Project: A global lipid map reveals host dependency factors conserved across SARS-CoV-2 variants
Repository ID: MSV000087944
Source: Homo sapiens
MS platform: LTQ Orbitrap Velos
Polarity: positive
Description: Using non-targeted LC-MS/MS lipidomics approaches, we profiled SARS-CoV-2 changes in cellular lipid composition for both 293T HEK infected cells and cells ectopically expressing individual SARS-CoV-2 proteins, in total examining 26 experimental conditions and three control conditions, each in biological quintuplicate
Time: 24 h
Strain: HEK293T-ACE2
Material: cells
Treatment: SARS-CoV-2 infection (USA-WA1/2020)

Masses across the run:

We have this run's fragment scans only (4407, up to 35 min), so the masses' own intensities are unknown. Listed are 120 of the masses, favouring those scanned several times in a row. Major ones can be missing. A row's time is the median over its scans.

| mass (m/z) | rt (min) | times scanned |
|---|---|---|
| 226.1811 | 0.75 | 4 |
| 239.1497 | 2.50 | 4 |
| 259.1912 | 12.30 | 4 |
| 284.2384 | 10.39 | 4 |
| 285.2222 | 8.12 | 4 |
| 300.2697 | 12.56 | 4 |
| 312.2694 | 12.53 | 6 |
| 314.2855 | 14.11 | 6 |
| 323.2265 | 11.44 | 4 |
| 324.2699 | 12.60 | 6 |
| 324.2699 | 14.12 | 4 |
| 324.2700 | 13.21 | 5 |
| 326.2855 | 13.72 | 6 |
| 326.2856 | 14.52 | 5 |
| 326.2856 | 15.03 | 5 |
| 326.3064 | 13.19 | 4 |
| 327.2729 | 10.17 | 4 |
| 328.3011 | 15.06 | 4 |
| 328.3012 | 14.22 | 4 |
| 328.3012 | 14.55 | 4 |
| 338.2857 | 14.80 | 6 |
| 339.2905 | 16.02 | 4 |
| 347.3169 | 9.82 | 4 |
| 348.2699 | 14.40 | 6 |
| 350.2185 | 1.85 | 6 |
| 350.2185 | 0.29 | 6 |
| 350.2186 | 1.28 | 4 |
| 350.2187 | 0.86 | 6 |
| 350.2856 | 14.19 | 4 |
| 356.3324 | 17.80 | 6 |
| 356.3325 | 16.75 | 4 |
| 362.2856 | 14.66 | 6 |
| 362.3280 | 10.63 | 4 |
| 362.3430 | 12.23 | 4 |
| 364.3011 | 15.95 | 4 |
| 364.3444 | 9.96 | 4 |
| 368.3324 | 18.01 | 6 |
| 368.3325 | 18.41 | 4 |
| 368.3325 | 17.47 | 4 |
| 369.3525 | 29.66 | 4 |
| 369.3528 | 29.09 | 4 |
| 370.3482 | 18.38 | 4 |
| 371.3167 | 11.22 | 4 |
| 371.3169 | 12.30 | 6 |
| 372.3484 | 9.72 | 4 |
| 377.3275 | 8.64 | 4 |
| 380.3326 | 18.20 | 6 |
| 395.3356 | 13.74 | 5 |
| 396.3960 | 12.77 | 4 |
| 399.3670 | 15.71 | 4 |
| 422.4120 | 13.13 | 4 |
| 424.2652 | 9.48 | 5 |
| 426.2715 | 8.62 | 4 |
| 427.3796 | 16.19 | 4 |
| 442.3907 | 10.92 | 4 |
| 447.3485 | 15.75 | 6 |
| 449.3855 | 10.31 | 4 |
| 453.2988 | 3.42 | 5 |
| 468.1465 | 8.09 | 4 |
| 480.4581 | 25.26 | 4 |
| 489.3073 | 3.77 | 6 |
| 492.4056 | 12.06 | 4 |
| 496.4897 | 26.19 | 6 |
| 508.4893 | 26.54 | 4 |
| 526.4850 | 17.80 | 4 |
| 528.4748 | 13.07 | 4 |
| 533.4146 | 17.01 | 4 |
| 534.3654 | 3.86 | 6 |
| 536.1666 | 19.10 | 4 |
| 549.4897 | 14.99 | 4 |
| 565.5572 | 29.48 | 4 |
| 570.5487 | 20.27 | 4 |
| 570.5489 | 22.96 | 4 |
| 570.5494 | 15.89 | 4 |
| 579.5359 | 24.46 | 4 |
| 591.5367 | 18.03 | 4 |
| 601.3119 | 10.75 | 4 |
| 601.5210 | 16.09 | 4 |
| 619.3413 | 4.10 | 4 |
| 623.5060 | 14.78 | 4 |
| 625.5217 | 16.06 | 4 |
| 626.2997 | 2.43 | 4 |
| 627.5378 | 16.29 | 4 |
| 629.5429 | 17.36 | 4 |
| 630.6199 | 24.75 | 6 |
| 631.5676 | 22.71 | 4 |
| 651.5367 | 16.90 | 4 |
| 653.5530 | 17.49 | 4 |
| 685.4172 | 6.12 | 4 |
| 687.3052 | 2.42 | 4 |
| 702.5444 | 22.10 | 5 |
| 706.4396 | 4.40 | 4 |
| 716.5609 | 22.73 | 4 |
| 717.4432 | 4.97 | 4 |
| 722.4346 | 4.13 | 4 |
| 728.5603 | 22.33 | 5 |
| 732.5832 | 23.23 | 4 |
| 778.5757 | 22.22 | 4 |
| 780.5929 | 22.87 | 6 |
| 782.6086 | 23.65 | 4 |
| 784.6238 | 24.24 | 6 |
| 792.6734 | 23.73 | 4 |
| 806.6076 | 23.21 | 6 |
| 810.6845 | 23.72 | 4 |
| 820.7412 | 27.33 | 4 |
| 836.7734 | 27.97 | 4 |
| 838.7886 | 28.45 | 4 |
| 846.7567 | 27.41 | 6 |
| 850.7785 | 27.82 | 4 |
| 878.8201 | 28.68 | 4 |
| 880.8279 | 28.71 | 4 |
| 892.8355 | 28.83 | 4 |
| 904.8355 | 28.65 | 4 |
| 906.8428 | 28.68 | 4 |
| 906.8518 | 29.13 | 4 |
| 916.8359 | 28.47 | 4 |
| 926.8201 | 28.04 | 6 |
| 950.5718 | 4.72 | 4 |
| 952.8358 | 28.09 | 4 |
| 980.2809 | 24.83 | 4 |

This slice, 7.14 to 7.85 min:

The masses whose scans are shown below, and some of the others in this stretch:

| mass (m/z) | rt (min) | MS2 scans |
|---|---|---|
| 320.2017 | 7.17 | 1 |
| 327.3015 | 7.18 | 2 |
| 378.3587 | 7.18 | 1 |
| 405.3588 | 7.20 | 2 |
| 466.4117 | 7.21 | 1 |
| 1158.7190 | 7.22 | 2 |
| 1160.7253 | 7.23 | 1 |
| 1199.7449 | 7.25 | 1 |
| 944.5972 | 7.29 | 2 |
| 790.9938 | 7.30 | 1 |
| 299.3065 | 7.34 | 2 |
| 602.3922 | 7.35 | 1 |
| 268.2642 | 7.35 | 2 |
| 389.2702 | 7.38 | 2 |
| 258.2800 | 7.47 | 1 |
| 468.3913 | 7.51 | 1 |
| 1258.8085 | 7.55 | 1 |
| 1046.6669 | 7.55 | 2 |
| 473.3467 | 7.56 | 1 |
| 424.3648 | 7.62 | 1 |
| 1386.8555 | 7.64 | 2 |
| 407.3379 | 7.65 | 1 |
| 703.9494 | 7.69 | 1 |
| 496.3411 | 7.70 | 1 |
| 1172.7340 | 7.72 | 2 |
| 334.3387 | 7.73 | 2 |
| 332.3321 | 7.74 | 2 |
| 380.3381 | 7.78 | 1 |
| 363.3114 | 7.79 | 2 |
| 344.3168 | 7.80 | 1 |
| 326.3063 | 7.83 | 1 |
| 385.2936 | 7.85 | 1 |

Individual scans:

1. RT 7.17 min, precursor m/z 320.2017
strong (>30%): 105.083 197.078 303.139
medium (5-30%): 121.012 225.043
Ion formula probably C22H26NO+. A better scan would help confirm this. Some main peaks are unassigned, so the spectrum may be mixed.

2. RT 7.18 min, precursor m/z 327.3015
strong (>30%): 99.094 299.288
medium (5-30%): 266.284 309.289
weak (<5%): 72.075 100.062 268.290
Ion formula probably C19H39N2O2+. A better scan would help confirm this. Some main peaks are unassigned, so the spectrum may be mixed.

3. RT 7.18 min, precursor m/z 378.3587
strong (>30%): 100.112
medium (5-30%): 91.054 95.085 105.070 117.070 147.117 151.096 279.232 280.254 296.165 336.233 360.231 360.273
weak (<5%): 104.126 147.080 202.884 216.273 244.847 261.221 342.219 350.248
Ion formula probably C21H48NO4+. Another ion of the same compound would help confirm this. Estimated probability 0.83.
Annotated peaks:
- m/z 91.054 C7H7+
- m/z 95.085 C7H11+
- m/z 105.070 C8H9+
- m/z 147.117 C11H15+
- m/z 151.096 C6H15O4+

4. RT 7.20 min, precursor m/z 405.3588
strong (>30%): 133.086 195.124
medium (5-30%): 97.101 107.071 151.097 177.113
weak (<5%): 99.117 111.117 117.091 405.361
Ion C23H49O5+, likely [M+H]+ of C23H48O5; structure open. Estimated probability 0.99.
Annotated peaks:
- m/z 97.101 C7H13+
- m/z 107.071 C4H11O3+
- m/z 111.117 C8H15+
- m/z 151.097 C6H15O4+
- m/z 195.124 C8H19O5+
- m/z 405.361 precursor

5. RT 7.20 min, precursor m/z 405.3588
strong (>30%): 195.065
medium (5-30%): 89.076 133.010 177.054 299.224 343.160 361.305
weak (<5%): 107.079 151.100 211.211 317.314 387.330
Composition C23H49O5+; not identified further. A better scan would help confirm this.

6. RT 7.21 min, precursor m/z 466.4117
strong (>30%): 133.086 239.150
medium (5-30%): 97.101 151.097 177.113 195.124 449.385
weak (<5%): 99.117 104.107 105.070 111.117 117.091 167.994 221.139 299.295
Tentatively CCCCCCCCCCCCCCCOCCOCCOCCOCCOCCO or a related isomer (C25H52O6, [M+NH4]+). Estimated probability 0.54.
Annotated peaks:
- m/z 97.101 C7H13+
- m/z 151.097 C6H15O4+
- m/z 195.124 C8H19O5+
- m/z 239.150 C10H23O6+
- m/z 449.385 C25H53O6+

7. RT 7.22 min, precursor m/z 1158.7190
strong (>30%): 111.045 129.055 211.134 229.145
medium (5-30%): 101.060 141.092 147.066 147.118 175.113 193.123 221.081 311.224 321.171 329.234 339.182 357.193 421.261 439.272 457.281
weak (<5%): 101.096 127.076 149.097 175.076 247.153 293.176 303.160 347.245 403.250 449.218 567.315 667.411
Ion formula probably C60H104NO20+. Estimated probability 0.59.
Annotated peaks:
- m/z 101.060 C5H9O2+
- m/z 111.045 C6H7O2+
- m/z 129.055 C6H9O3+
- m/z 141.092 C8H13O2+
- m/z 147.066 C6H11O4+
- m/z 147.118 C11H15+
- m/z 175.076 C11H11O2+
- m/z 175.113 C12H15O+
- m/z 193.123 C12H17O2+
- m/z 211.134 C12H19O3+
- m/z 221.081 C12H13O4+
- m/z 229.145 C12H21O4+
- m/z 311.224 C18H31O4+
- m/z 321.171 C18H25O5+
- m/z 329.234 C18H33O5+
- m/z 339.182 C18H27O6+
- m/z 357.193 C18H29O7+
- m/z 421.261 C24H37O6+
- m/z 439.272 C24H39O7+
- m/z 457.281 C24H41O8+

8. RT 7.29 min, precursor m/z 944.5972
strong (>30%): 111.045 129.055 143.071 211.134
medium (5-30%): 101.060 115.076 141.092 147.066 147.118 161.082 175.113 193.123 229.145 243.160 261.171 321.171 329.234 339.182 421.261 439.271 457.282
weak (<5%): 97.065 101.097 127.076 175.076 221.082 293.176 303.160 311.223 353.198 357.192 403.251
Fragments with one fitting formula: 161.082 C7H13O4+, 147.118 C11H15+, 147.066 C6H11O4+, 143.071 C7H11O3+, 141.092 C8H13O2+, 129.055 C6H9O3+, 115.076 C6H11O2+, 111.045 C6H7O2+, 101.060 C5H9O2+. Formula: undetermined. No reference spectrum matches.

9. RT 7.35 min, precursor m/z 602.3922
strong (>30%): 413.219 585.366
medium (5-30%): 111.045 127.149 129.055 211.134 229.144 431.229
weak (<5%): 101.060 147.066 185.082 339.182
Mass differences fit NH3 to 585.366. Tentative formulas, best first: C31H56NO10+, score 0.87. Top candidate: [M+NH4]+ of C31H52O10. Under C31H56NO10+: fragments: 585.366 C31H53O10+, 431.229 C21H35O9+, 413.219 C21H33O8+, 229.144 C12H21O4+, 211.134 C12H19O3+, 129.055 C6H9O3+, 127.149 C9H19+, 111.045 C6H7O2+. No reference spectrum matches.

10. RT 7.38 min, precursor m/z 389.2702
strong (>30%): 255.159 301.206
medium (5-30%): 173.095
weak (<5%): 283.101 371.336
Composition C24H37O4+; not identified further. A better scan would help confirm this.

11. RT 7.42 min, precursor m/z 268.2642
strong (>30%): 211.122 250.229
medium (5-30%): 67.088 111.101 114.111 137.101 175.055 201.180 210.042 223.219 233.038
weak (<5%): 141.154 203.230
Ion formula probably C17H34NO+. A better scan would help confirm this. Some main peaks are unassigned, so the spectrum may be mixed.

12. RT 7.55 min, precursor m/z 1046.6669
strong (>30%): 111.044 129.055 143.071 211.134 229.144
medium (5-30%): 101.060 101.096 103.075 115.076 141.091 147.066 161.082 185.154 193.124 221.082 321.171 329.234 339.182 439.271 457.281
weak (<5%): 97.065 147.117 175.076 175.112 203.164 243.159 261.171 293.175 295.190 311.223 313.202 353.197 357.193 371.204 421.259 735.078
Fragments with one fitting formula: 147.066 C6H11O4+, 143.071 C7H11O3+, 141.091 C8H13O2+, 129.055 C6H9O3+, 115.076 C6H11O2+, 111.044 C6H7O2+, 103.075 C5H11O2+, 101.096 C6H13O+, 101.060 C5H9O2+. Formula: undetermined. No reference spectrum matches.

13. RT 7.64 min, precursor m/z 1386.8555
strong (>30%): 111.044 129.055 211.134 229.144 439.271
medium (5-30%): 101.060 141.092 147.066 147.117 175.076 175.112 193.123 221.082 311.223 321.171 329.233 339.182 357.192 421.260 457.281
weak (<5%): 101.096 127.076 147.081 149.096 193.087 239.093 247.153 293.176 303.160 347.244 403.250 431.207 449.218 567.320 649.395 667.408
Fragments with one fitting formula: 147.117 C11H15+, 147.066 C6H11O4+, 141.092 C8H13O2+, 129.055 C6H9O3+, 111.044 C6H7O2+, 101.060 C5H9O2+. Formula: undetermined. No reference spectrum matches.

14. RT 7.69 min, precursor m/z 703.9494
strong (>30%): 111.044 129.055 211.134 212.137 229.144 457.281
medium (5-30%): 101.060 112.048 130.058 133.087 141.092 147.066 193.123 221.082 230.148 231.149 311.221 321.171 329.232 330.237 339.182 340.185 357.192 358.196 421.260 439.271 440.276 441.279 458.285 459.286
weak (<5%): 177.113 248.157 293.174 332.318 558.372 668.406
Fragments with one fitting formula: 141.092 C8H13O2+, 133.087 C6H13O3+, 129.055 C6H9O3+, 111.044 C6H7O2+, 101.060 C5H9O2+. Formula: undetermined. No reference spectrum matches.

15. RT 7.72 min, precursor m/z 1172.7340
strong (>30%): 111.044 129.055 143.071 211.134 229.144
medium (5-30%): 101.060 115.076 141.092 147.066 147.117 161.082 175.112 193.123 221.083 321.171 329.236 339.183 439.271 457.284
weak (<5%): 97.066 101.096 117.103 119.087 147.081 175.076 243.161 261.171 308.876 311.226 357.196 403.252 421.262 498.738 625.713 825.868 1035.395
Fragments with one fitting formula: 147.117 C11H15+, 143.071 C7H11O3+, 141.092 C8H13O2+, 129.055 C6H9O3+, 115.076 C6H11O2+, 111.044 C6H7O2+, 101.060 C5H9O2+. Formula: undetermined. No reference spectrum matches.

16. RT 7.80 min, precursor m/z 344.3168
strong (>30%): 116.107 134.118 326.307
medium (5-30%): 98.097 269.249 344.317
Ion C20H42NO3+, likely [M+H]+ of C20H41NO3; structure open. Estimated probability 1.00.
Chance of each structure for C20H41NO3 [M+H]+:
- N,N-bis(2-hydroxypropyl)tetradecanamide, CCCCCCCCCCCCCC(=O)N(CC(C)O)CC(C)O 0.48
- other 0.52
Annotated peaks:
- m/z 98.097 C6H12N+
- m/z 116.107 C6H14NO+
- m/z 134.118 C6H16NO2+
- m/z 269.249 C17H33O2+
- m/z 326.307 C20H40NO2+
- m/z 344.317 precursor

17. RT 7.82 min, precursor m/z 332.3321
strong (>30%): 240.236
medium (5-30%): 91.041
Composition C23H42N+; not identified further. A better scan would help confirm this. Some main peaks are unassigned, so the spectrum may be mixed.

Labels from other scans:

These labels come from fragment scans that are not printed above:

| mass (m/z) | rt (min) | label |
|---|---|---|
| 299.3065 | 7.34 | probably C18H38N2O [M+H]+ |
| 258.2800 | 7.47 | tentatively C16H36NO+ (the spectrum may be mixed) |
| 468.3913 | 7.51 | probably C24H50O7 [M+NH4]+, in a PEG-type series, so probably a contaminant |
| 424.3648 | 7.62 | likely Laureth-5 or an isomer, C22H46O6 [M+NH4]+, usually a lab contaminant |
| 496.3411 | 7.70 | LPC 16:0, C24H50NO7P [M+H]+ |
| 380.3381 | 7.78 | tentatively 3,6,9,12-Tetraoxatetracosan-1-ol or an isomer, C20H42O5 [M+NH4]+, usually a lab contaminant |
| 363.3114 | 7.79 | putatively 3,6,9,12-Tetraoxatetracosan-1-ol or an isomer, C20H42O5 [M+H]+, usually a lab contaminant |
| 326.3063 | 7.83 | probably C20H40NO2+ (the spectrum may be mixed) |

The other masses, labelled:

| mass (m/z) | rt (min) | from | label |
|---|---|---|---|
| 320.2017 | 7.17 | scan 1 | tentatively C22H26NO+ (the spectrum may be mixed) |
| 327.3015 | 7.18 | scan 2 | tentatively C19H39N2O2+ (the spectrum may be mixed) |
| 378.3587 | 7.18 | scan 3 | tentatively C21H48NO4+ |
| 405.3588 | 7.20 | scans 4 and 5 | probably C23H48O5 [M+H]+ |
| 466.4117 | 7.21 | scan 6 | tentatively CCCCCCCCCCCCCCCOCCOCCOCCOCCOCCO or an isomer, C25H52O6 [M+NH4]+, usually a lab contaminant |
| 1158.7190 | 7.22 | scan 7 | tentatively C60H104NO20+ |
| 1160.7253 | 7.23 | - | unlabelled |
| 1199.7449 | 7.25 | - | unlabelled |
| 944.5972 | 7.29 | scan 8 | unlabelled |
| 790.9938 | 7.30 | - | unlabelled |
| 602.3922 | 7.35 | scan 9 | unlabelled |
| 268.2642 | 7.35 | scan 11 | tentatively C17H34NO+ (the spectrum may be mixed) |
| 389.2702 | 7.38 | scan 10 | probably C24H37O4+ |
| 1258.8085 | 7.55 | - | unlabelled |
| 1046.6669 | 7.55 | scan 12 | unlabelled |
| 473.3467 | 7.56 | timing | probably [M+Na]+ of the molecule that gives 468.3913 (C24H50O7), in a PEG-type series, so probably a contaminant |
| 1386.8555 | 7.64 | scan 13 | unlabelled |
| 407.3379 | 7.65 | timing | probably [M+H]+ of the molecule that gives 424.3648 (likely Laureth-5 or an isomer), usually a lab contaminant |
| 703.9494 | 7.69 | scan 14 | unlabelled |
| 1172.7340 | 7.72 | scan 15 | unlabelled |
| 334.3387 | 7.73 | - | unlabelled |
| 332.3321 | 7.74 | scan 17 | probably C23H42N+ (the spectrum may be mixed) |
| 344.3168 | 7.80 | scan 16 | probably C20H41NO3 [M+H]+ |
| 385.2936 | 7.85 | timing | probably [M+Na]+ of the molecule that gives 363.3114 (putatively 3,6,9,12-Tetraoxatetracosan-1-ol or an isomer), usually a lab contaminant |

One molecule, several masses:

- At 7.51 min, 2 masses probably come from one molecule, C24H50O7, in a PEG-type series, so probably a contaminant: 468.3913 [M+NH4]+ and 473.3467 [M+Na]+.
- At 7.62 min, 2 masses probably come from one molecule, likely Laureth-5 or an isomer (C22H46O6), usually a lab contaminant: 424.3648 [M+NH4]+ and 407.3379 [M+H]+.
- At 7.79 min, 2 masses probably come from one molecule, putatively 3,6,9,12-Tetraoxatetracosan-1-ol or an isomer (C20H42O5), usually a lab contaminant: 363.3114 [M+H]+ and 385.2936 [M+Na]+.